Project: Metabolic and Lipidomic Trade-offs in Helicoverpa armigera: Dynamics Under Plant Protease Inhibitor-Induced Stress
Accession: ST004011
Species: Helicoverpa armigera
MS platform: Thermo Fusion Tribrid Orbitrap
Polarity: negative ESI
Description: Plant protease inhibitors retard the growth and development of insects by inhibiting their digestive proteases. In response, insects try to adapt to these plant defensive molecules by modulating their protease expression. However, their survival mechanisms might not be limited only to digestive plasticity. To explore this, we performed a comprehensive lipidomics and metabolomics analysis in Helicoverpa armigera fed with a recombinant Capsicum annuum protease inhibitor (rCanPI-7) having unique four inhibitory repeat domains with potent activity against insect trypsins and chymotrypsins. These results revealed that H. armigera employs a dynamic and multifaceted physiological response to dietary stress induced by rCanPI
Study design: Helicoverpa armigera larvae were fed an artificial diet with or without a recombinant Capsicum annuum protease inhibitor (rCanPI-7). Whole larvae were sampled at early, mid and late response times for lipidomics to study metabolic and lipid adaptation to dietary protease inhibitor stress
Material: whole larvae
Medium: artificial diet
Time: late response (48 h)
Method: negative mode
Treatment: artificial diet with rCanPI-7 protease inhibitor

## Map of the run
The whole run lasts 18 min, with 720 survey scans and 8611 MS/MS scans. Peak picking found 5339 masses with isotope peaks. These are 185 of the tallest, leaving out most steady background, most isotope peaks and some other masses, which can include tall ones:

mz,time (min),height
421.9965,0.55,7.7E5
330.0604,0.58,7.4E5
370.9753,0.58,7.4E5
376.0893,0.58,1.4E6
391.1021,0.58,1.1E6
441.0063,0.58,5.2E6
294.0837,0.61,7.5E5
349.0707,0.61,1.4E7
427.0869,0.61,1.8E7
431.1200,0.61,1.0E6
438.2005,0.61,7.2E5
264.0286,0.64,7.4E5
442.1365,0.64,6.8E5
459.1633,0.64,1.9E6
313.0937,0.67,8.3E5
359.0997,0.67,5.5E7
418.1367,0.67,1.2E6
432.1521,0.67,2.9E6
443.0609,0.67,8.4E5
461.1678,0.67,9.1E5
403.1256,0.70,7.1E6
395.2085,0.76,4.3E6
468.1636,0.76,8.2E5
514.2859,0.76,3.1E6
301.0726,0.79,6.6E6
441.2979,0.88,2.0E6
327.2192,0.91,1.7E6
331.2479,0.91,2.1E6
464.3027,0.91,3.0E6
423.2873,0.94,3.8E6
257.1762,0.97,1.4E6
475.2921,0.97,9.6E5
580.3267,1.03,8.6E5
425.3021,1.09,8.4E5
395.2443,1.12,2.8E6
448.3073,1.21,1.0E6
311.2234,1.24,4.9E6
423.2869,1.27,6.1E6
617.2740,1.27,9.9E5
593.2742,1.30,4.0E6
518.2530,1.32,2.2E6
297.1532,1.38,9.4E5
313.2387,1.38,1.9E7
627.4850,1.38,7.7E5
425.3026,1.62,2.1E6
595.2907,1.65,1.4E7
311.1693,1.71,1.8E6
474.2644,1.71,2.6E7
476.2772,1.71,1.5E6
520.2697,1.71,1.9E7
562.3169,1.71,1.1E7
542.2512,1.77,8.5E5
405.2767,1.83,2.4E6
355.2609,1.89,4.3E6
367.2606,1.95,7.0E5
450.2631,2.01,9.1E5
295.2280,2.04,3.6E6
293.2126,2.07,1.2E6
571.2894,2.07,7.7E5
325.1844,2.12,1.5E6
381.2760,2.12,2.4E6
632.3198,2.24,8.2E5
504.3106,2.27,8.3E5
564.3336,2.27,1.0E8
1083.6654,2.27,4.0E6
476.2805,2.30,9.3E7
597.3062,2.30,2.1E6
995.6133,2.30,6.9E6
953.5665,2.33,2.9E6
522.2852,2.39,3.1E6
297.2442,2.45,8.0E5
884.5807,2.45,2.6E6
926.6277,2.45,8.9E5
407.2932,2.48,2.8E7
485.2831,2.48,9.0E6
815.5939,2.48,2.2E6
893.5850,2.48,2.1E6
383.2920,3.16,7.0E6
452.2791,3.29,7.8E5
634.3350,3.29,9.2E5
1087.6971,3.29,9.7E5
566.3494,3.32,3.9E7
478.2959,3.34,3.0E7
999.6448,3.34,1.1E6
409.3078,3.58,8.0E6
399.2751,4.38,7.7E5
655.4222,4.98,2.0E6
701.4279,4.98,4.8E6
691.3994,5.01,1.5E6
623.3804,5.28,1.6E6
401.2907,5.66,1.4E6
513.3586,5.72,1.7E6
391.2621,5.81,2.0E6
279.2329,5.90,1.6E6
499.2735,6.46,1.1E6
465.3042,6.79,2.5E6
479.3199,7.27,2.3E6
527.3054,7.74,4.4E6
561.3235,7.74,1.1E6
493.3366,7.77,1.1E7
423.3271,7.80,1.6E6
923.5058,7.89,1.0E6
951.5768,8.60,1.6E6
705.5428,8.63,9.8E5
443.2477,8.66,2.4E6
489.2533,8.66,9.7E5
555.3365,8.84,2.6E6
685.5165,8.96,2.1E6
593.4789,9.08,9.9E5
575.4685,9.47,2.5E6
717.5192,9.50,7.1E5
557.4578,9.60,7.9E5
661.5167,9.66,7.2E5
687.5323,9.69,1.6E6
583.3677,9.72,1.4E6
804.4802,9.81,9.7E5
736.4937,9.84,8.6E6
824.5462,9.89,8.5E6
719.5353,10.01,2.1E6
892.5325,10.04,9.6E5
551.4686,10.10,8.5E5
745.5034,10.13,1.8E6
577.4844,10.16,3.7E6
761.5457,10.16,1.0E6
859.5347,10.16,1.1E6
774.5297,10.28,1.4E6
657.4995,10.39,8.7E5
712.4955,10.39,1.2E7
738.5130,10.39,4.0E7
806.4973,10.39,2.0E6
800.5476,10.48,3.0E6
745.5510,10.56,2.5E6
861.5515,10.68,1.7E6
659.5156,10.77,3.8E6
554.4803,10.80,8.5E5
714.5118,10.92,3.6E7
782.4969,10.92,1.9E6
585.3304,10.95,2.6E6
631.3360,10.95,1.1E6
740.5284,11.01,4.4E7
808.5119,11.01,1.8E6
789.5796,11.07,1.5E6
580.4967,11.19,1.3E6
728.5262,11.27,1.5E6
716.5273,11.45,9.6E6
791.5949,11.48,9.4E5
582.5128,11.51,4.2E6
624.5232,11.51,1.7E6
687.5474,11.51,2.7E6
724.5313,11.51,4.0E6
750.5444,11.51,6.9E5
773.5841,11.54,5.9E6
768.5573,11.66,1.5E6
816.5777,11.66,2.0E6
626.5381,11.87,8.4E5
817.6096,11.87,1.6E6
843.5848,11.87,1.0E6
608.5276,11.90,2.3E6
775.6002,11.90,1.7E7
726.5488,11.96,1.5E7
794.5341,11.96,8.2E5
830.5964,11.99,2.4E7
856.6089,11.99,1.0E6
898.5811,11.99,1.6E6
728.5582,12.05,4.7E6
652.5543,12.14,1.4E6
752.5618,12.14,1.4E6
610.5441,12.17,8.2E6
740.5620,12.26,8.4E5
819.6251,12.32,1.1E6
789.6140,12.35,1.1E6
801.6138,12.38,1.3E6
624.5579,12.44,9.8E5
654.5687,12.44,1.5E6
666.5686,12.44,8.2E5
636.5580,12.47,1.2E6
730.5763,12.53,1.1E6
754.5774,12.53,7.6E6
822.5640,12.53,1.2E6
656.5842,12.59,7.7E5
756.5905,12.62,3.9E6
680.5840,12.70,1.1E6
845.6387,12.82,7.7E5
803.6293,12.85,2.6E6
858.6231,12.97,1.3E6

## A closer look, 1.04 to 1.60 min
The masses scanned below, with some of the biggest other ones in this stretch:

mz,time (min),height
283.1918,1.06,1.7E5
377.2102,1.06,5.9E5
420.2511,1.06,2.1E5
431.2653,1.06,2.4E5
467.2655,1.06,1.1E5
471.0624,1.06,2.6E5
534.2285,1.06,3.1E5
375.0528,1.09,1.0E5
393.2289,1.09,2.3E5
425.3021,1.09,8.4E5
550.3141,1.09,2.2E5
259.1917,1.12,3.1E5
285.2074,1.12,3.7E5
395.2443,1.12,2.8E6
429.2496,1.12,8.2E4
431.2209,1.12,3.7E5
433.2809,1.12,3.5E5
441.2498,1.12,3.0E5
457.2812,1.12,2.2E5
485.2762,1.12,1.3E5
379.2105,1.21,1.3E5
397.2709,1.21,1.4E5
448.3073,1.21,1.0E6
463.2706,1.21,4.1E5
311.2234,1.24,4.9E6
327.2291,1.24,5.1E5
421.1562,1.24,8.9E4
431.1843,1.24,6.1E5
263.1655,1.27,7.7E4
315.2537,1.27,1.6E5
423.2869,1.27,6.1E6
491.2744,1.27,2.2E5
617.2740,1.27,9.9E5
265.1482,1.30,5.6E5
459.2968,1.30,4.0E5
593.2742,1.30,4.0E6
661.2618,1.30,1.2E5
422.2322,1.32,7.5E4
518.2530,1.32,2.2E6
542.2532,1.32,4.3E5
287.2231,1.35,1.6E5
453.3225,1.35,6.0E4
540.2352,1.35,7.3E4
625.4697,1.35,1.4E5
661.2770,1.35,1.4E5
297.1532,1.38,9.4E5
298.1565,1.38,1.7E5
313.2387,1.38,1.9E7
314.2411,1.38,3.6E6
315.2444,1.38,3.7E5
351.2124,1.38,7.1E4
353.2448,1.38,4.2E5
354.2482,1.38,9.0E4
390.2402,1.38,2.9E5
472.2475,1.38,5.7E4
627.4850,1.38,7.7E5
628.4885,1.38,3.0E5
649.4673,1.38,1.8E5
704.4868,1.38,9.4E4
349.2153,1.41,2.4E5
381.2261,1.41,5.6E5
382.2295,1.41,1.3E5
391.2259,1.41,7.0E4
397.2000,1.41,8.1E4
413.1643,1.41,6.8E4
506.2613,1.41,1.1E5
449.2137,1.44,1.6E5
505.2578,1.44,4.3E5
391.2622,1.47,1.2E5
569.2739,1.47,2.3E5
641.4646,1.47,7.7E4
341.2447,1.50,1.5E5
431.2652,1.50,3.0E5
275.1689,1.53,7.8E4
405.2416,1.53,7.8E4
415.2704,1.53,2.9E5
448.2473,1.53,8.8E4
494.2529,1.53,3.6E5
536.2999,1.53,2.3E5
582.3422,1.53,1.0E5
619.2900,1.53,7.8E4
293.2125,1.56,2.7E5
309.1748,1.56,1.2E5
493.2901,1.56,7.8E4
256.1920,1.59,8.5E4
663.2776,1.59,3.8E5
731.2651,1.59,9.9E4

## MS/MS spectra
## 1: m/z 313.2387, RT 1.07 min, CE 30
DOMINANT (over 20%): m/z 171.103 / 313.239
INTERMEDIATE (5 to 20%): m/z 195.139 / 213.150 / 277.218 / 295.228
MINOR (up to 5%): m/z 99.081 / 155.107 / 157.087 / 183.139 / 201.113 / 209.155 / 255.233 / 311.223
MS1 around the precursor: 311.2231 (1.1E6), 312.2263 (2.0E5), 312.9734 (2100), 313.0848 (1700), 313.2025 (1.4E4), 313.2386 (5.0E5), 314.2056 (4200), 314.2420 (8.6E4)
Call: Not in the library, but it fragments like FA 18:1;O3 offset by -15.9949 = -O. That gives C18H34O4 ([M-H]-). Likely change: one oxygen fewer (a deoxy form). Treat the relationship as a lead only.
Annotated peaks: 155.107 C9H15O2- | 171.103 C9H15O3- | 183.139 C11H19O2- | 195.139 C12H19O2- | 201.113 C10H17O4- | 213.150 C12H21O3- | 277.218 C18H29O2- (loss of 2 H2O) | 295.228 C18H31O3- (loss of H2O) | 313.239 C18H33O4- precursor

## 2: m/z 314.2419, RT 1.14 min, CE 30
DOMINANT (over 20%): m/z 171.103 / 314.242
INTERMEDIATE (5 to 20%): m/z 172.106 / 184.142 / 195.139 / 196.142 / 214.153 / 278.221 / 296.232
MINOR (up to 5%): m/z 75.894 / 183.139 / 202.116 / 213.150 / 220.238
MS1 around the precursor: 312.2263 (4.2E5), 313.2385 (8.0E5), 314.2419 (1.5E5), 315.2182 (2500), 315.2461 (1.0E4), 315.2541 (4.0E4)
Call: Composition C18H33O4-; not identified further. What was isolated is the M+1 isotope of that ion.

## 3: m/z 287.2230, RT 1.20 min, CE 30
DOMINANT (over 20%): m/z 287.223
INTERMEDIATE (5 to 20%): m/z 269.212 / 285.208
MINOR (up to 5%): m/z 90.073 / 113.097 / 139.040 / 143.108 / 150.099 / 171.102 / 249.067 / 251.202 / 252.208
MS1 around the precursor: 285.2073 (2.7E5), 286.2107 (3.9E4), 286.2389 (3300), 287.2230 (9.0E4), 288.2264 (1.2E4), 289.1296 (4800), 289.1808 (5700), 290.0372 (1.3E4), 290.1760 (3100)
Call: [M-H]- of C16H32O4; a weak lead is 9,10-Dihydroxyhexadecanoic acid, CCCCCCC(O)C(O)CCCCCCCC(=O)O or something close to it. Estimated probability 0.51. Likely class: Fatty Acyls.
Annotated peaks: 113.097 C7H13O- | 143.108 C8H15O2- | 171.102 C9H15O3- | 251.202 C16H27O2- (loss of 2 H2O) | 269.212 C16H29O3- (loss of H2O) | 287.223 C16H31O4- precursor
Chance of each structure for C16H32O4 [M-H]-: 9,10-Dihydroxyhexadecanoic acid, CCCCCCC(O)C(O)CCCCCCCC(=O)O (0.24) | 9,16-dihydroxy-palmitic acid, O=C(O)CCCCCCCC(O)CCCCCCCO (0.12) | CCCCCC(O)CC(O)CCCCCCCC(=O)O (in silico) (0.04) | 10,16-dihydroxyhexadecanoic acid, O=C(O)CCCCCCCCC(O)CCCCCCO (0.03) | 8,16-dihydroxyhexadecanoic acid, O=C(O)CCCCCCC(O)CCCCCCCCO (0.03) | none of these (0.54)

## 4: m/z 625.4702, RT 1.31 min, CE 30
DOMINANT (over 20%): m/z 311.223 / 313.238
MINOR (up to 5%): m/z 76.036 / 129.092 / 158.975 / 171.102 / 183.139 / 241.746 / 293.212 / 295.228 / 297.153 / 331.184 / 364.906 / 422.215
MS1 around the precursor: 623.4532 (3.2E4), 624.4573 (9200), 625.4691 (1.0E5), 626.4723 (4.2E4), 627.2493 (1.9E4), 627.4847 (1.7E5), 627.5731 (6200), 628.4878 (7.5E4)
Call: Candidate ion formulas, none certain: C37H61N4O4-, score 0.14.

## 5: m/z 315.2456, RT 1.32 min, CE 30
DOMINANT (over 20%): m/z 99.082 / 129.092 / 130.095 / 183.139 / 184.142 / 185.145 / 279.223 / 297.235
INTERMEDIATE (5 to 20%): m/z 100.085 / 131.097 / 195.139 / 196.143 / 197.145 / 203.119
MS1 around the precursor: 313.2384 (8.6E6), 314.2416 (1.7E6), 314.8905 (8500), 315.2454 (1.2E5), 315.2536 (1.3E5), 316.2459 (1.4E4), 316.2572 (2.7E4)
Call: Tentative composition C18H33O4-. What was isolated is the M+2 isotope of that ion. The spectrum may be mixed.

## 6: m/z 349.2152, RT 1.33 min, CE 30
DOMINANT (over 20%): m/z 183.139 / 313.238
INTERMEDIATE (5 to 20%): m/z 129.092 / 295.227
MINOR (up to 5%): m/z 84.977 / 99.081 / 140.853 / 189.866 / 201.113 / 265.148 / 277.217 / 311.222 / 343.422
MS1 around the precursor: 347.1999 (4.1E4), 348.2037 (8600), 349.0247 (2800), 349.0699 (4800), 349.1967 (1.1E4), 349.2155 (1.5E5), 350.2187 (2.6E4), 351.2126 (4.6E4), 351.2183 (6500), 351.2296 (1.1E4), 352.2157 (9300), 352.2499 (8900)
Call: This mass peaks at the same time as that of scan 1, and the two masses fit one molecule, C18H34O4, as [M-H]- there and [M+Cl]- here. Tentatively the lipid FA 18:1;O2 (C18H34O4, [M+Cl]-). Estimated probability 0.65.
Annotated peaks: 129.092 C7H13O2- | 183.139 C11H19O2- | 295.227 C18H31O3- | 313.238 C18H33O4- (loss of HCl)

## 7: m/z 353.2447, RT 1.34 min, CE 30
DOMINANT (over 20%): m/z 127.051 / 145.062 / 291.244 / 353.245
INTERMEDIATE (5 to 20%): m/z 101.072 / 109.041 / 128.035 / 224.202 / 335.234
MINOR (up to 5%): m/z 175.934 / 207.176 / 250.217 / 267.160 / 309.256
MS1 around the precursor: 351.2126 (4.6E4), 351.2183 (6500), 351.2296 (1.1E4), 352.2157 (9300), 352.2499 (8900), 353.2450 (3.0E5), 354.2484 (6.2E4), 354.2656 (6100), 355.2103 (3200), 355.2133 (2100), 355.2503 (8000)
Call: Composition C19H33N2O4-; not identified further. Estimated probability 1.00. Likely class: Carboxylic acids and derivatives. May be an in-source fragment.
Annotated peaks: 101.072 C4H9N2O- | 109.041 C5H5N2O- | 127.051 C5H7N2O2- | 128.035 C5H6NO3- | 145.062 C5H9N2O3- | 224.202 C14H26NO- | 291.244 C18H31N2O- (loss of CH2O3) | 309.256 C18H33N2O2- (loss of CO2) | 335.234 C19H31N2O3- (loss of H2O) | 353.245 C19H33N2O4- precursor

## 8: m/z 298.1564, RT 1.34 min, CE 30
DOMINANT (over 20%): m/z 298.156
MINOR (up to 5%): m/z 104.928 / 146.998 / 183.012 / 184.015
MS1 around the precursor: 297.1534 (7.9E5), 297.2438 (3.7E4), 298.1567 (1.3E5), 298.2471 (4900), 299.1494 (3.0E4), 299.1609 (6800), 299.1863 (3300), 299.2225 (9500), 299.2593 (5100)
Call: Composition C16H25O3S-; not identified further. What was isolated is the M+1 isotope of that ion.

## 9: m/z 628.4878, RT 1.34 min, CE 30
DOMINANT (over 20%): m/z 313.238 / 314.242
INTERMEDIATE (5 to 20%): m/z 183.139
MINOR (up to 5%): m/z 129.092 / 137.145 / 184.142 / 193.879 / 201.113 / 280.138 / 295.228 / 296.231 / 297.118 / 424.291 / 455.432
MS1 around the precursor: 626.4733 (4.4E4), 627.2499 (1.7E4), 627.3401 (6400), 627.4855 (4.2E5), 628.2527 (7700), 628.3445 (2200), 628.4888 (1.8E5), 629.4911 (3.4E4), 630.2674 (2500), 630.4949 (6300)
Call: Composition C36H67O8-; not identified further. What was isolated is the M+1 isotope of that ion.

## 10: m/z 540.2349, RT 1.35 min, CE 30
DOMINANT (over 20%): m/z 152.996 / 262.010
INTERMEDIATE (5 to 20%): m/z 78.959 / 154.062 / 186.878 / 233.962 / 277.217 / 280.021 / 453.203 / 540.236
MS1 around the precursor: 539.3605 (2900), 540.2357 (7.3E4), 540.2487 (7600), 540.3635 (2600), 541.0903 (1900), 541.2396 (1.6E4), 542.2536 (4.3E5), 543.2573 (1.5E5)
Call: Tentatively the lipid LPE 18:4 (C23H40NO7P, [M-H+HCOONa]-). Another ion of the same compound would help confirm this. Estimated probability 0.55.
Annotated peaks: 78.959 O3P- | 262.010 C6H10NNaO7P- | 280.021 C6H12NNaO8P- | 540.236 C24H40NNaO9P- precursor

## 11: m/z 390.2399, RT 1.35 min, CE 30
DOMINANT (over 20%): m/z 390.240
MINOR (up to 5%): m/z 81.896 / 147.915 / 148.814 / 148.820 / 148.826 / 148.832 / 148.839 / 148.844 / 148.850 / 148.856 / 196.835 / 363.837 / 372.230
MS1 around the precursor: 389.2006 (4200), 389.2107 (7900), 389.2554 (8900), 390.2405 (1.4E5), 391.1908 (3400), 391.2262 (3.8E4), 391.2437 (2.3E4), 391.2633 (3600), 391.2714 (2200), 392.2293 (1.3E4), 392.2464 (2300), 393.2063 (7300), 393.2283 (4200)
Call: Tentative composition C21H32N3O4-. A better scan would help confirm this.

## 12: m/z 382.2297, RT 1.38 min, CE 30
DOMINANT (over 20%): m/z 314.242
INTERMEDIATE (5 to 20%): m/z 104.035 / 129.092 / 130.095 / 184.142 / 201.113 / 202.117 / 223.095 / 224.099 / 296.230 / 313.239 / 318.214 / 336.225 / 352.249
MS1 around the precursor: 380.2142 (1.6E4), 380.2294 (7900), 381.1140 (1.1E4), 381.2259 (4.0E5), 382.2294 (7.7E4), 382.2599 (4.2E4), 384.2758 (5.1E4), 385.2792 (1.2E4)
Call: Mass differences fit CH2O2 to 336.225, CH2O2 + H2O to 318.214, C3H2O3 to 296.230.

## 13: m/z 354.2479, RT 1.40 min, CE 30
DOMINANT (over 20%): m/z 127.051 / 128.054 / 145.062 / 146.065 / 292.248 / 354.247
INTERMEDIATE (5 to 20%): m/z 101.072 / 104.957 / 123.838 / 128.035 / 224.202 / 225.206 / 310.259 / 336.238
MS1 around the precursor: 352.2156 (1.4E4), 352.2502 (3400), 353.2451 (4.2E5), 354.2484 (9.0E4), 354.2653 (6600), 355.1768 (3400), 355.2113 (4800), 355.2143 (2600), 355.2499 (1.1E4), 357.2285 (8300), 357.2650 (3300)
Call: Composition C19H33N2O4-; not identified further. What was isolated is the M+1 isotope of that ion.

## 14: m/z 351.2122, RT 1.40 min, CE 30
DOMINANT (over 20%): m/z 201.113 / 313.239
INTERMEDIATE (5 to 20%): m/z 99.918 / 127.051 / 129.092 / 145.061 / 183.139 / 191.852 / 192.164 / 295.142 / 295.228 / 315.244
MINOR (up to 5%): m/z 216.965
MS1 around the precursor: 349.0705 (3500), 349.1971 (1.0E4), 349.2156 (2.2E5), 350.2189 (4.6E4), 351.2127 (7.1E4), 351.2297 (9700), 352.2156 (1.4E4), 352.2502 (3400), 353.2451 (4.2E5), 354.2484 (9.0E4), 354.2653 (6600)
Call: Tentative composition C18H34ClO4-. What was isolated is the M+2 isotope of that ion. Estimated probability 0.69.

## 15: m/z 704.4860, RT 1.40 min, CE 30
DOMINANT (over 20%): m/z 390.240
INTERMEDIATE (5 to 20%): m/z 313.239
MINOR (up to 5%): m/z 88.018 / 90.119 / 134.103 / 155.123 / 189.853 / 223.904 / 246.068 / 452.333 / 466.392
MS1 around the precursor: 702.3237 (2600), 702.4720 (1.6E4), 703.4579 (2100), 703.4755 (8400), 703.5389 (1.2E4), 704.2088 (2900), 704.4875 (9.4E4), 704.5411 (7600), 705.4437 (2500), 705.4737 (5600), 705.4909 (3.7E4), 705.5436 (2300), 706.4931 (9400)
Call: Candidate ion formulas, none certain: C37H71NO9P-, score 0.75. If right, neutral C37H72NO9P, [M-H]-. If C37H71NO9P-: fragment formulas: 390.240 C19H37NO5P-, 313.239 C18H33O4-.

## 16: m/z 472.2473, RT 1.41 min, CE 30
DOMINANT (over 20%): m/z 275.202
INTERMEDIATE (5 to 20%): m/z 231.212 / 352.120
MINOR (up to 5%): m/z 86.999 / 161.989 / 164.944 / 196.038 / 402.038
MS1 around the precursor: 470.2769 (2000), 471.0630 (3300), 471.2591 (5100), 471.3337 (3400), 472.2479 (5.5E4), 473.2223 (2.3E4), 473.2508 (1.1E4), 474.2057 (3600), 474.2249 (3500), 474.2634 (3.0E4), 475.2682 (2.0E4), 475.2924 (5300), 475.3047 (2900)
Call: Comes out with scan 10, and the two masses fit one molecule, C23H40NO7P, as [M-H+HCOONa]- there and [M-H]- here. Lipid: LPE 18:4 (C23H40NO7P, [M-H]-). The chain is known only by its carbons and double bonds.
Annotated peaks: 196.038 C5H11NO5P- | 231.212 C17H27- | 275.202 C18H27O2-

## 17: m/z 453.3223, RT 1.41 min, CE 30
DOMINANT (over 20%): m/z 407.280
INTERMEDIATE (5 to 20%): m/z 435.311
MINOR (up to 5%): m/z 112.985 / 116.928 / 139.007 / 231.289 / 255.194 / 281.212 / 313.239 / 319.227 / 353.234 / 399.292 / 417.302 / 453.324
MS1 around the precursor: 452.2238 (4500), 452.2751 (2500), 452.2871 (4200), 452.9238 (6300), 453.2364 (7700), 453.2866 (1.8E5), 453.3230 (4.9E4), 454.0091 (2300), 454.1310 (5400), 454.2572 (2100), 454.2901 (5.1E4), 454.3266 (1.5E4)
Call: Likely formula C26H46O6 ([M-H]-, ion C26H45O6-). Estimated probability 0.94.
Annotated peaks: 281.212 C17H29O3- | 407.280 C24H39O5- (loss of C2H6O) | 435.311 C26H43O5- (loss of H2O) | 453.324 C26H45O6- precursor

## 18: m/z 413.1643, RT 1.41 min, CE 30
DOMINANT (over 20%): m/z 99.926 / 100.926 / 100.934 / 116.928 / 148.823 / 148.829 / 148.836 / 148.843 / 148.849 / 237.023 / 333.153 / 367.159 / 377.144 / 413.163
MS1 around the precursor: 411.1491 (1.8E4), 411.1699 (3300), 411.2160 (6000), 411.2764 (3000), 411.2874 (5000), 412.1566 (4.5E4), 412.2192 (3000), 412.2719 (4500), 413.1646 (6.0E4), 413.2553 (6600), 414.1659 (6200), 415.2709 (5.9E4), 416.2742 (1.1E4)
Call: Mass differences fit 2 H2O to 377.144, CH2O2 to 367.159.

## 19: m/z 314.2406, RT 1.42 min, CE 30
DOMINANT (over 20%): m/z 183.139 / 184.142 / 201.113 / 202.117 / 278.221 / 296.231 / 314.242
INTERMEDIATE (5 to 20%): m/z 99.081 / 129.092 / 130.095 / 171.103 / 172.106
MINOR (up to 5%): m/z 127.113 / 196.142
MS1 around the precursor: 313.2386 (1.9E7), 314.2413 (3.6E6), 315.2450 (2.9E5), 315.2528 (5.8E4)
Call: Tentative composition C18H33O4-. What was isolated is the M+1 isotope of that ion.

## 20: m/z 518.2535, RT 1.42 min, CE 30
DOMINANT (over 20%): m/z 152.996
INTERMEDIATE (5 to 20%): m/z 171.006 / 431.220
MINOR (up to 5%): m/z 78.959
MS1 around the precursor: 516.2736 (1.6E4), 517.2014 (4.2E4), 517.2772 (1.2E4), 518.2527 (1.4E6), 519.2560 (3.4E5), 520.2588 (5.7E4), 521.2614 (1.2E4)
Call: Elutes with scan 16, and the two masses fit one molecule, C23H40NO7P, as [M-H]- there and [M+HCOO]- here. From this scan alone: Lipid LPS 18:3 (C24H42NO9P, [M-H]-); chains and positions are not fixed. Estimated probability 0.96.
Annotated peaks: 152.996 C3H6O5P- | 171.006 C3H8O6P- | 431.220 C21H36O7P- (loss of C3H5NO2)

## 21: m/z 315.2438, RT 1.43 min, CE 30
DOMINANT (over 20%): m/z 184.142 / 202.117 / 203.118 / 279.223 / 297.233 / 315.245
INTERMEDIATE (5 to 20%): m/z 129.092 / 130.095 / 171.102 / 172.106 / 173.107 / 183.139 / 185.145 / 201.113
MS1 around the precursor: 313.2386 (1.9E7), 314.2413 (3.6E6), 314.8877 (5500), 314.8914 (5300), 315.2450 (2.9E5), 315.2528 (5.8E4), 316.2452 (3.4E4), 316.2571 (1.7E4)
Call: Mass differences fit H2O to 297.233, 2 H2O to 279.223.

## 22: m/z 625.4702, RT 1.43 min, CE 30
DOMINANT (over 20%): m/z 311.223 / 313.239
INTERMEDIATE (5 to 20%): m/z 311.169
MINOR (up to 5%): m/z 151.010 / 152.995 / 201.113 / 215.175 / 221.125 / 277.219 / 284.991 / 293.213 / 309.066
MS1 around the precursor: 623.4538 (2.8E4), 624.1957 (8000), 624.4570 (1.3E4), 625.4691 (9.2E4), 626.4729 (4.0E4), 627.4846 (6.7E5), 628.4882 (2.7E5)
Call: Candidate ion formulas, none certain: C37H61N4O4-, score 0.17.

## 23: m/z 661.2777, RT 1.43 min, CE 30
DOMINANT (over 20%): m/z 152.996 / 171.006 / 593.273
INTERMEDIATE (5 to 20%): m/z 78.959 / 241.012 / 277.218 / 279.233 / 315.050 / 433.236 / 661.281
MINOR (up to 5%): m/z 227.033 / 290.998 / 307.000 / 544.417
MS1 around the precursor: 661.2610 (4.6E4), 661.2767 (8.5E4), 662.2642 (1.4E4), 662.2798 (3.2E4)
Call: Candidate ion formulas, none certain: C34H46O11P-, score 0.56. If right, neutral C34H47O11P, [M-H]-. If C34H46O11P-: assigned product ions: 279.233 C18H31O2-, 277.218 C18H29O2-, 241.012 C6H10O8P-, 171.006 C3H8O6P-, 152.996 C3H6O5P-, 78.959 O3P-.

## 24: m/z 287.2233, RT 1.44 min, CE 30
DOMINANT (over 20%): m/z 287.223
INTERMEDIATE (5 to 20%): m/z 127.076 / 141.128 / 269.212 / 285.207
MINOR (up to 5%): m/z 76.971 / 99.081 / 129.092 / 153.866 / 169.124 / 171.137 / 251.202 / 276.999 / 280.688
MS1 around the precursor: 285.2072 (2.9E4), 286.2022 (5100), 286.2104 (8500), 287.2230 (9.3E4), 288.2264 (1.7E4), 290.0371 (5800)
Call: Likely formula C16H32O4 ([M-H]-, ion C16H31O4-). Estimated probability 0.96.
Annotated peaks: 99.081 C6H11O- | 127.076 C7H11O2- | 129.092 C7H13O2- | 141.128 C9H17O- | 169.124 C10H17O2- | 251.202 C16H27O2- (loss of 2 H2O) | 269.212 C16H29O3- (loss of H2O) | 287.223 C16H31O4- precursor

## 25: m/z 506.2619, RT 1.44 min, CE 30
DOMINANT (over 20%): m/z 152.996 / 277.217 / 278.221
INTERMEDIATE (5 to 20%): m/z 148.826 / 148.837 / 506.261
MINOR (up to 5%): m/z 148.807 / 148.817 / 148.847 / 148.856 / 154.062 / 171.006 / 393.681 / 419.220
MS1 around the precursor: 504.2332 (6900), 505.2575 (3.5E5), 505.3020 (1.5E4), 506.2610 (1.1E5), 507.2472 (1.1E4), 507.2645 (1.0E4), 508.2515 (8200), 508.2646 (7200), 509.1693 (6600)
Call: Composition C24H42O9P-; not identified further. What was isolated is the M+1 isotope of that ion.

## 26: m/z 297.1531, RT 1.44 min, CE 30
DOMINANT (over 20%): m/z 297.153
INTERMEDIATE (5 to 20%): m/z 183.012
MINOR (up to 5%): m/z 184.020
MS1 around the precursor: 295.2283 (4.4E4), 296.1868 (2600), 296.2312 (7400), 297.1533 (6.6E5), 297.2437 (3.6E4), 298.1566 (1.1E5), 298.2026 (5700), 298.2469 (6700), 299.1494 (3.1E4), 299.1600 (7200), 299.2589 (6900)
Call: Likely formula C16H26O3S ([M-H]-, ion C16H25O3S-). Estimated probability 1.00.
Annotated peaks: 183.012 C8H7O3S- | 184.020 C8H8O3S-• | 297.153 C16H25O3S- precursor
Chance of each structure for C16H26O3S [M-H]-: 4-decan-2-ylbenzenesulfonic acid, CCCCCCCCC(C)c1ccc(S(=O)(=O)O)cc1 (0.18) | 4-decan-3-ylbenzenesulfonic acid, CCCCCCCC(CC)c1ccc(S(=O)(=O)O)cc1 (0.07) | C10-LAS, CCCCCCC(CCC)c1ccc(S(=O)(=O)O)cc1 (0.05) | 4-decan-5-ylbenzenesulfonic acid, CCCCCC(CCCC)c1ccc(S(=O)(=O)O)cc1 (0.03) | none of these (0.67)

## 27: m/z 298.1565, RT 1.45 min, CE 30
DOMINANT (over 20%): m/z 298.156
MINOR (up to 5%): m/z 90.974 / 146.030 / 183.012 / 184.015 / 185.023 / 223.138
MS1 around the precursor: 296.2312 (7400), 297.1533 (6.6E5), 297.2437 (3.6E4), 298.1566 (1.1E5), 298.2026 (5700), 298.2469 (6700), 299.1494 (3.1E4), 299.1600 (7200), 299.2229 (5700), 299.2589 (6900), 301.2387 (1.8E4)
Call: Composition C16H25O3S-; not identified further. What was isolated is the M+1 isotope of that ion.

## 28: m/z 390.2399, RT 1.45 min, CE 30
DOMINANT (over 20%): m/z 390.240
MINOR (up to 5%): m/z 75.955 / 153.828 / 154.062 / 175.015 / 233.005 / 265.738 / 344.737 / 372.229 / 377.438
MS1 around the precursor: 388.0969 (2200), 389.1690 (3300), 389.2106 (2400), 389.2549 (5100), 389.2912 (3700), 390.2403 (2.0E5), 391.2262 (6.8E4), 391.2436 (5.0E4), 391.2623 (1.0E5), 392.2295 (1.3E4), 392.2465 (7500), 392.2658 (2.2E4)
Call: Tentative composition C21H32N3O4-.

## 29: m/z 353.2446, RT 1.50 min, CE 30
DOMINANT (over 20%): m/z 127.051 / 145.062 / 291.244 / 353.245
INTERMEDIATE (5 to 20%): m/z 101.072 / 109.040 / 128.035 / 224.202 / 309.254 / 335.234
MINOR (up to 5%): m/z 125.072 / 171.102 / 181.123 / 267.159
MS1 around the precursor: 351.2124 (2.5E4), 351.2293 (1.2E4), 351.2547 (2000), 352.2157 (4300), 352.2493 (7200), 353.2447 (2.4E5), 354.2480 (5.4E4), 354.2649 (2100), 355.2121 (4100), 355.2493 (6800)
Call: Tentatively the lipid FA 14:1 amide of glutamine (C19H34N2O4, [M-H]-). Estimated probability 0.64.
Annotated peaks: 101.072 C4H9N2O- | 109.040 C5H5N2O- | 127.051 C5H7N2O2- | 128.035 C5H6NO3- | 145.062 C5H9N2O3- | 224.202 C14H26NO- | 291.244 C18H31N2O- (loss of CH2O3) | 309.254 C18H33N2O2- (loss of CO2) | 335.234 C19H31N2O3- (loss of H2O) | 353.245 C19H33N2O4- precursor

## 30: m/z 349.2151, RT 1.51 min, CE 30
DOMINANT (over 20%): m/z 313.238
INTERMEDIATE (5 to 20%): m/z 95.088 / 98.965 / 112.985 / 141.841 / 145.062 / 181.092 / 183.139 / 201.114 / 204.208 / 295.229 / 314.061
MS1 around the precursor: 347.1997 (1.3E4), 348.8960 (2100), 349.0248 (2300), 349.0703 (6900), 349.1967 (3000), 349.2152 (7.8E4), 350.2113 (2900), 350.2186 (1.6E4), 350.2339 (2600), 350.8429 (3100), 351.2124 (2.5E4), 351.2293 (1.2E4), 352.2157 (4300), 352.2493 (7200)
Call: This mass peaks at the same time as that of scan 1, and the two masses fit one molecule, C18H34O4, as [M-H]- there and [M+Cl]- here. Tentatively the lipid FA 18:1;O2 (C18H34O4, [M+Cl]-). Estimated probability 0.62.
Annotated peaks: 98.965 C4ClO- | 183.139 C11H19O2- | 201.114 C10H17O4- | 295.229 C18H31O3- | 313.238 C18H33O4- (loss of HCl)

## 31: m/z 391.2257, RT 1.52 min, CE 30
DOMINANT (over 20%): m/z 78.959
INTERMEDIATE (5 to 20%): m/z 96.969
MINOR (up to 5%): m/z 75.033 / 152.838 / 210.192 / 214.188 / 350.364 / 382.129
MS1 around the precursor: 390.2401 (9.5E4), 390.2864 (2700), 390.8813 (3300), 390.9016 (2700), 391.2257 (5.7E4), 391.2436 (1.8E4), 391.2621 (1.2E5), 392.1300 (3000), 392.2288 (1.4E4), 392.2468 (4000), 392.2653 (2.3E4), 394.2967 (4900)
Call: Tentative composition C19H36O6P-. Estimated probability 0.77. The spectrum may be mixed.
Annotated peaks: 78.959 O3P- | 96.969 H2O4P-
Chance of each structure for C19H37O6P [M-H]-: CPA(16:0/0:0), CCCCCCCCCCCCCCCC(=O)OCC1COP(=O)(O)O1 (0.20) | [3-[(Z)-hexadec-9-enoxy]-2-oxopropyl] dihydrogen phosphate, CCCCCCC=CCCCCCCCCOCC(=O)COP(=O)(O)O (0.04) | none of these (0.76)

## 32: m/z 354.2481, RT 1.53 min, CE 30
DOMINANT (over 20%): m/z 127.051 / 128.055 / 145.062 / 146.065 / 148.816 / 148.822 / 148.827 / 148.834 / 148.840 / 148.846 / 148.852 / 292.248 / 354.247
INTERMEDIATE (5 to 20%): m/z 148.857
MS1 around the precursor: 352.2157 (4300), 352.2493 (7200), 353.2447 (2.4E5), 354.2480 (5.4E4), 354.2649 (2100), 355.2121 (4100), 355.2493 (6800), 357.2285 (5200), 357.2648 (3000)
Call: Composition C19H33N2O4-; not identified further. What was isolated is the M+1 isotope of that ion.

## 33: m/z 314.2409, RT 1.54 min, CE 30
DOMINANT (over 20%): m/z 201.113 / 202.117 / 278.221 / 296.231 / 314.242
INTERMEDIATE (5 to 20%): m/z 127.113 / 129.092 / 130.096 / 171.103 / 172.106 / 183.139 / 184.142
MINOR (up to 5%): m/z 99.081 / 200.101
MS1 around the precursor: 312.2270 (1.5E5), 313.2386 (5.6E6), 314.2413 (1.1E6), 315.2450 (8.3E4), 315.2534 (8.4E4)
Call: Tentative composition C18H33O4-. What was isolated is the M+1 isotope of that ion.

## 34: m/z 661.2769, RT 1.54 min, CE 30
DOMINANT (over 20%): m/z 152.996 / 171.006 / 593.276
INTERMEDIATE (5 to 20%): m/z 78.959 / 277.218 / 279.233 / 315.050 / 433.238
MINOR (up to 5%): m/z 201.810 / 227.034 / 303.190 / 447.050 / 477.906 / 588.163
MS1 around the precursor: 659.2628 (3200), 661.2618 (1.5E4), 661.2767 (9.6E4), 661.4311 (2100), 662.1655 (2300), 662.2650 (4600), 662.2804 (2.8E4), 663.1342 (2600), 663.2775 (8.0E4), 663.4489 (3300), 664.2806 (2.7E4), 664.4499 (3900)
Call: Candidate ion formulas, none certain: C34H46O11P-, score 0.35.

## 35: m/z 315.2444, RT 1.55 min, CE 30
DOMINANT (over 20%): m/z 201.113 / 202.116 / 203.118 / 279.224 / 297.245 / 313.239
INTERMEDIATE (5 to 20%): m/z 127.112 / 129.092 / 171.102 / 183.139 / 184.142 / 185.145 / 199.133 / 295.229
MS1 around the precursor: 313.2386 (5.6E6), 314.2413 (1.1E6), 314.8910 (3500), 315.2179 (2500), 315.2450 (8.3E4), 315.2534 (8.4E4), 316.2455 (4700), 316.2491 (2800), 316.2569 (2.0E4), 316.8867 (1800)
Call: Mass differences fit 2 H2O to 279.224. The spectrum may be mixed.

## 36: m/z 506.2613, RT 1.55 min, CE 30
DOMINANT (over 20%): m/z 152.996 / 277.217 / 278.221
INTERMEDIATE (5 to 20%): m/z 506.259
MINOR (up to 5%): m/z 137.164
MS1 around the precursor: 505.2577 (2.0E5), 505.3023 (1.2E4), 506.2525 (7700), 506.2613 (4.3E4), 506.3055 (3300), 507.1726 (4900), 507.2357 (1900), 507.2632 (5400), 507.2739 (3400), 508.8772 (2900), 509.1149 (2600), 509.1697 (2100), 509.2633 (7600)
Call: Composition C24H42O9P-; not identified further. What was isolated is the M+1 isotope of that ion.

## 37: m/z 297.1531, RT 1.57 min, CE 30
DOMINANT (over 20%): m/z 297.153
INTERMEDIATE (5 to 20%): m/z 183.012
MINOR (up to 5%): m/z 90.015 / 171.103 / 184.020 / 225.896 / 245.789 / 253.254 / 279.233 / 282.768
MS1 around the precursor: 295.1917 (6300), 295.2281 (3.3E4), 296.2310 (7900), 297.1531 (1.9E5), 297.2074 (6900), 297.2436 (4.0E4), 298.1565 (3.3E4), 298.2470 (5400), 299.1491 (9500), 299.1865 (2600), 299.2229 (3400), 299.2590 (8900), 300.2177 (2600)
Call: Tentative composition C16H25O3S-. Estimated probability 0.63.
Annotated peaks: 171.103 C9H15O3- | 183.012 C8H7O3S- | 184.020 C8H8O3S-• | 297.153 C16H25O3S- precursor
Chance of each structure for C16H26O3S [M-H]-: 4-decylbenzenesulfonic acid, CCCCCCCCCCc1ccc(S(=O)(=O)O)cc1 (0.14) | 4-decan-3-ylbenzenesulfonic acid, CCCCCCCC(CC)c1ccc(S(=O)(=O)O)cc1 (0.05) | 4-decan-2-ylbenzenesulfonic acid, CCCCCCCCC(C)c1ccc(S(=O)(=O)O)cc1 (0.04) | none of these (0.77)

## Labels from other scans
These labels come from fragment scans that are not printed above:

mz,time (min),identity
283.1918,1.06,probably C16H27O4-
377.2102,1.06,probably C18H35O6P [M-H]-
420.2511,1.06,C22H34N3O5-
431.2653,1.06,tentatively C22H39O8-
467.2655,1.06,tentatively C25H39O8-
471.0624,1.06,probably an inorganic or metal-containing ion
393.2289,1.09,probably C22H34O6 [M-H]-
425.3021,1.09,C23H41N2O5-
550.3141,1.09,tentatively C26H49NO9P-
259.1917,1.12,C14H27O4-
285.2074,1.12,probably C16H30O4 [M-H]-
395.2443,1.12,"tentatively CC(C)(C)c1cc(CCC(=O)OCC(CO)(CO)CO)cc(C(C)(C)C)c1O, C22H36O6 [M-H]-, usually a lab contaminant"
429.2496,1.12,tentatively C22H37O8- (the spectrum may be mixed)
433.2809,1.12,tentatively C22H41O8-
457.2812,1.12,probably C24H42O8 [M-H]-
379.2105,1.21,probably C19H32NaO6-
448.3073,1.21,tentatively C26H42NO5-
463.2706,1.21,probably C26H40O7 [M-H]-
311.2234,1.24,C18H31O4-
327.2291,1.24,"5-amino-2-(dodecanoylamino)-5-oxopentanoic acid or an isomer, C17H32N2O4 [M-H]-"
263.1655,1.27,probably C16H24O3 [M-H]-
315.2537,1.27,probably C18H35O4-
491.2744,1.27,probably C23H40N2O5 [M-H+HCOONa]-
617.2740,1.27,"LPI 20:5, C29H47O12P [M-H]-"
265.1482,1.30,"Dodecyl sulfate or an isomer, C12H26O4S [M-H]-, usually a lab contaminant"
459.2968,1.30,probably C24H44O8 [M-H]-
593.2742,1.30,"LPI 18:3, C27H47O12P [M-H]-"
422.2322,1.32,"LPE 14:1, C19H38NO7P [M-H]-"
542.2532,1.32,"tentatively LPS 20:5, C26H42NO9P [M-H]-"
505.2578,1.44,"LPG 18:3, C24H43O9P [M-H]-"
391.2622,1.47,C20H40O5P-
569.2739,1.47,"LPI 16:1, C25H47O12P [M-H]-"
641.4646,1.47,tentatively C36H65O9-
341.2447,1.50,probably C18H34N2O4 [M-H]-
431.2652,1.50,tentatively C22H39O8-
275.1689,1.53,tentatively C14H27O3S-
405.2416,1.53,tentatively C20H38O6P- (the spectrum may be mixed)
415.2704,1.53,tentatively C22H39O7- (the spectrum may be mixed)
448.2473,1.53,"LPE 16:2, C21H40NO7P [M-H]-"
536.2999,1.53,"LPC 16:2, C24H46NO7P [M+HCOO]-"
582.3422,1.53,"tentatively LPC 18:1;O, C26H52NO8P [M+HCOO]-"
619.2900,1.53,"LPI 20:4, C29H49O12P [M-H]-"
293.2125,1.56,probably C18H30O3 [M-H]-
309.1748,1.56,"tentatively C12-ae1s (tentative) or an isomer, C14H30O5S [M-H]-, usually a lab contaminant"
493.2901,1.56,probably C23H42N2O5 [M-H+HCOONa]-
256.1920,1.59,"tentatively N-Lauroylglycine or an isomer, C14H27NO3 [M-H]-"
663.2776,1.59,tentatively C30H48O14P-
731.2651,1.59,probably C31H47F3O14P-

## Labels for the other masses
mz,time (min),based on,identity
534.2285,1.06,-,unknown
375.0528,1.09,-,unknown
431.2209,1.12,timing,"probably [M+Cl]- of the molecule that gives 395.2443 (C22H36O6), usually a lab contaminant"
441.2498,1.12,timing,"probably [M+HCOO]- of the molecule that gives 395.2443 (C22H36O6), usually a lab contaminant"
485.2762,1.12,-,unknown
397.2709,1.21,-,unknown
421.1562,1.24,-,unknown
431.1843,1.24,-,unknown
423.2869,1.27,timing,probably [M-H]- of the molecule that gives 491.2744 (C23H40N2O5)
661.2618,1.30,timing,probably [M-H+HCOONa]- of the molecule that gives 593.2742 (LPI 18:3)
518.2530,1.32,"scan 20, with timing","LPS 18:3, C24H42NO9P [M-H]-, though it may just be [M+HCOO]- of the molecule that gives 472.2475 (LPE 18:4)"
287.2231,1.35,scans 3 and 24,"tentatively 9,10-Dihydroxyhexadecanoic acid or an isomer, C16H32O4 [M-H]-"
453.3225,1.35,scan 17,probably C26H46O6 [M-H]-
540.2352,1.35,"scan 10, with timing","tentatively LPE 18:4, C23H40NO7P [M-H+HCOONa]-, though it may just be [M+Na-2H]- of the molecule that gives 518.2530 (LPS 18:3)"
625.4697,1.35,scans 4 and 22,unknown
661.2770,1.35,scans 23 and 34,unknown
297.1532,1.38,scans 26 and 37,probably C16H26O3S [M-H]-
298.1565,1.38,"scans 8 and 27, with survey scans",probably an isotope peak of 297.1532
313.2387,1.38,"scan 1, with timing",probably [M-H]- of the molecule that gives 349.2153 (tentatively FA 18:1;O2)
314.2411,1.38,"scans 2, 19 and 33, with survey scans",probably an isotope peak of 313.2387
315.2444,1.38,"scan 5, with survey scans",probably an isotope peak of 313.2387
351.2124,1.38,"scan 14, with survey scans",probably an isotope peak of 349.2153
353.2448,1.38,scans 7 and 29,"tentatively FA 14:1 amide of glutamine, C19H34N2O4 [M-H]-"
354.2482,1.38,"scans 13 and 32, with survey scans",probably an isotope peak of 353.2448
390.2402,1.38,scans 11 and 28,tentatively C21H32N3O4-
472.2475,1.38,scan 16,"LPE 18:4, C23H40NO7P [M-H]-"
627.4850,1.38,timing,probably [2M-H]- of the molecule that gives 349.2153 (tentatively FA 18:1;O2)
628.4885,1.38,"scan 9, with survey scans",probably an isotope peak of 627.4850
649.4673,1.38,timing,probably [2M+Na-2H]- of the molecule that gives 349.2153 (tentatively FA 18:1;O2)
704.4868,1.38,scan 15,unknown
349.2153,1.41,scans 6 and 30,"tentatively FA 18:1;O2, C18H34O4 [M+Cl]-"
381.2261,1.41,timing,probably [M-H+HCOONa]- of the molecule that gives 349.2153 (tentatively FA 18:1;O2)
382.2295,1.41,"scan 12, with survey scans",probably an isotope peak of 381.2261
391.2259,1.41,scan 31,tentatively C19H36O6P- (the spectrum may be mixed)
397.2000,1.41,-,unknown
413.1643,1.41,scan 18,unknown
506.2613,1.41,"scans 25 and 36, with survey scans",probably an isotope peak of 505.2578
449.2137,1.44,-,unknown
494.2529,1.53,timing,probably [M+HCOO]- of the molecule that gives 448.2473 (LPE 16:2)

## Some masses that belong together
- At 1.12 min, 3 masses probably come from one molecule, tentatively CC(C)(C)c1cc(CCC(=O)OCC(CO)(CO)CO)cc(C(C)(C)C)c1O (C22H36O6), usually a lab contaminant: 395.2443 [M-H]-, 441.2498 [M+HCOO]- and 431.2209 [M+Cl]-.
- At 1.27 min, 2 masses probably come from one molecule, C23H40N2O5: 491.2744 [M-H+HCOONa]- and 423.2869 [M-H]-.
- At 1.30 min, 2 masses probably come from one molecule, LPI 18:3 (C27H47O12P): 593.2742 [M-H]- and 661.2618 [M-H+HCOONa]-.
- At 1.41 min, 5 masses probably come from one molecule, tentatively FA 18:1;O2 (C18H34O4): 349.2153 [M+Cl]-, 313.2387 [M-H]-, 381.2261 [M-H+HCOONa]-, 627.4850 [2M-H]- and 649.4673 [2M+Na-2H]-.
- At 1.53 min, 2 masses probably come from one molecule, LPE 16:2 (C21H40NO7P): 448.2473 [M-H]- and 494.2529 [M+HCOO]-.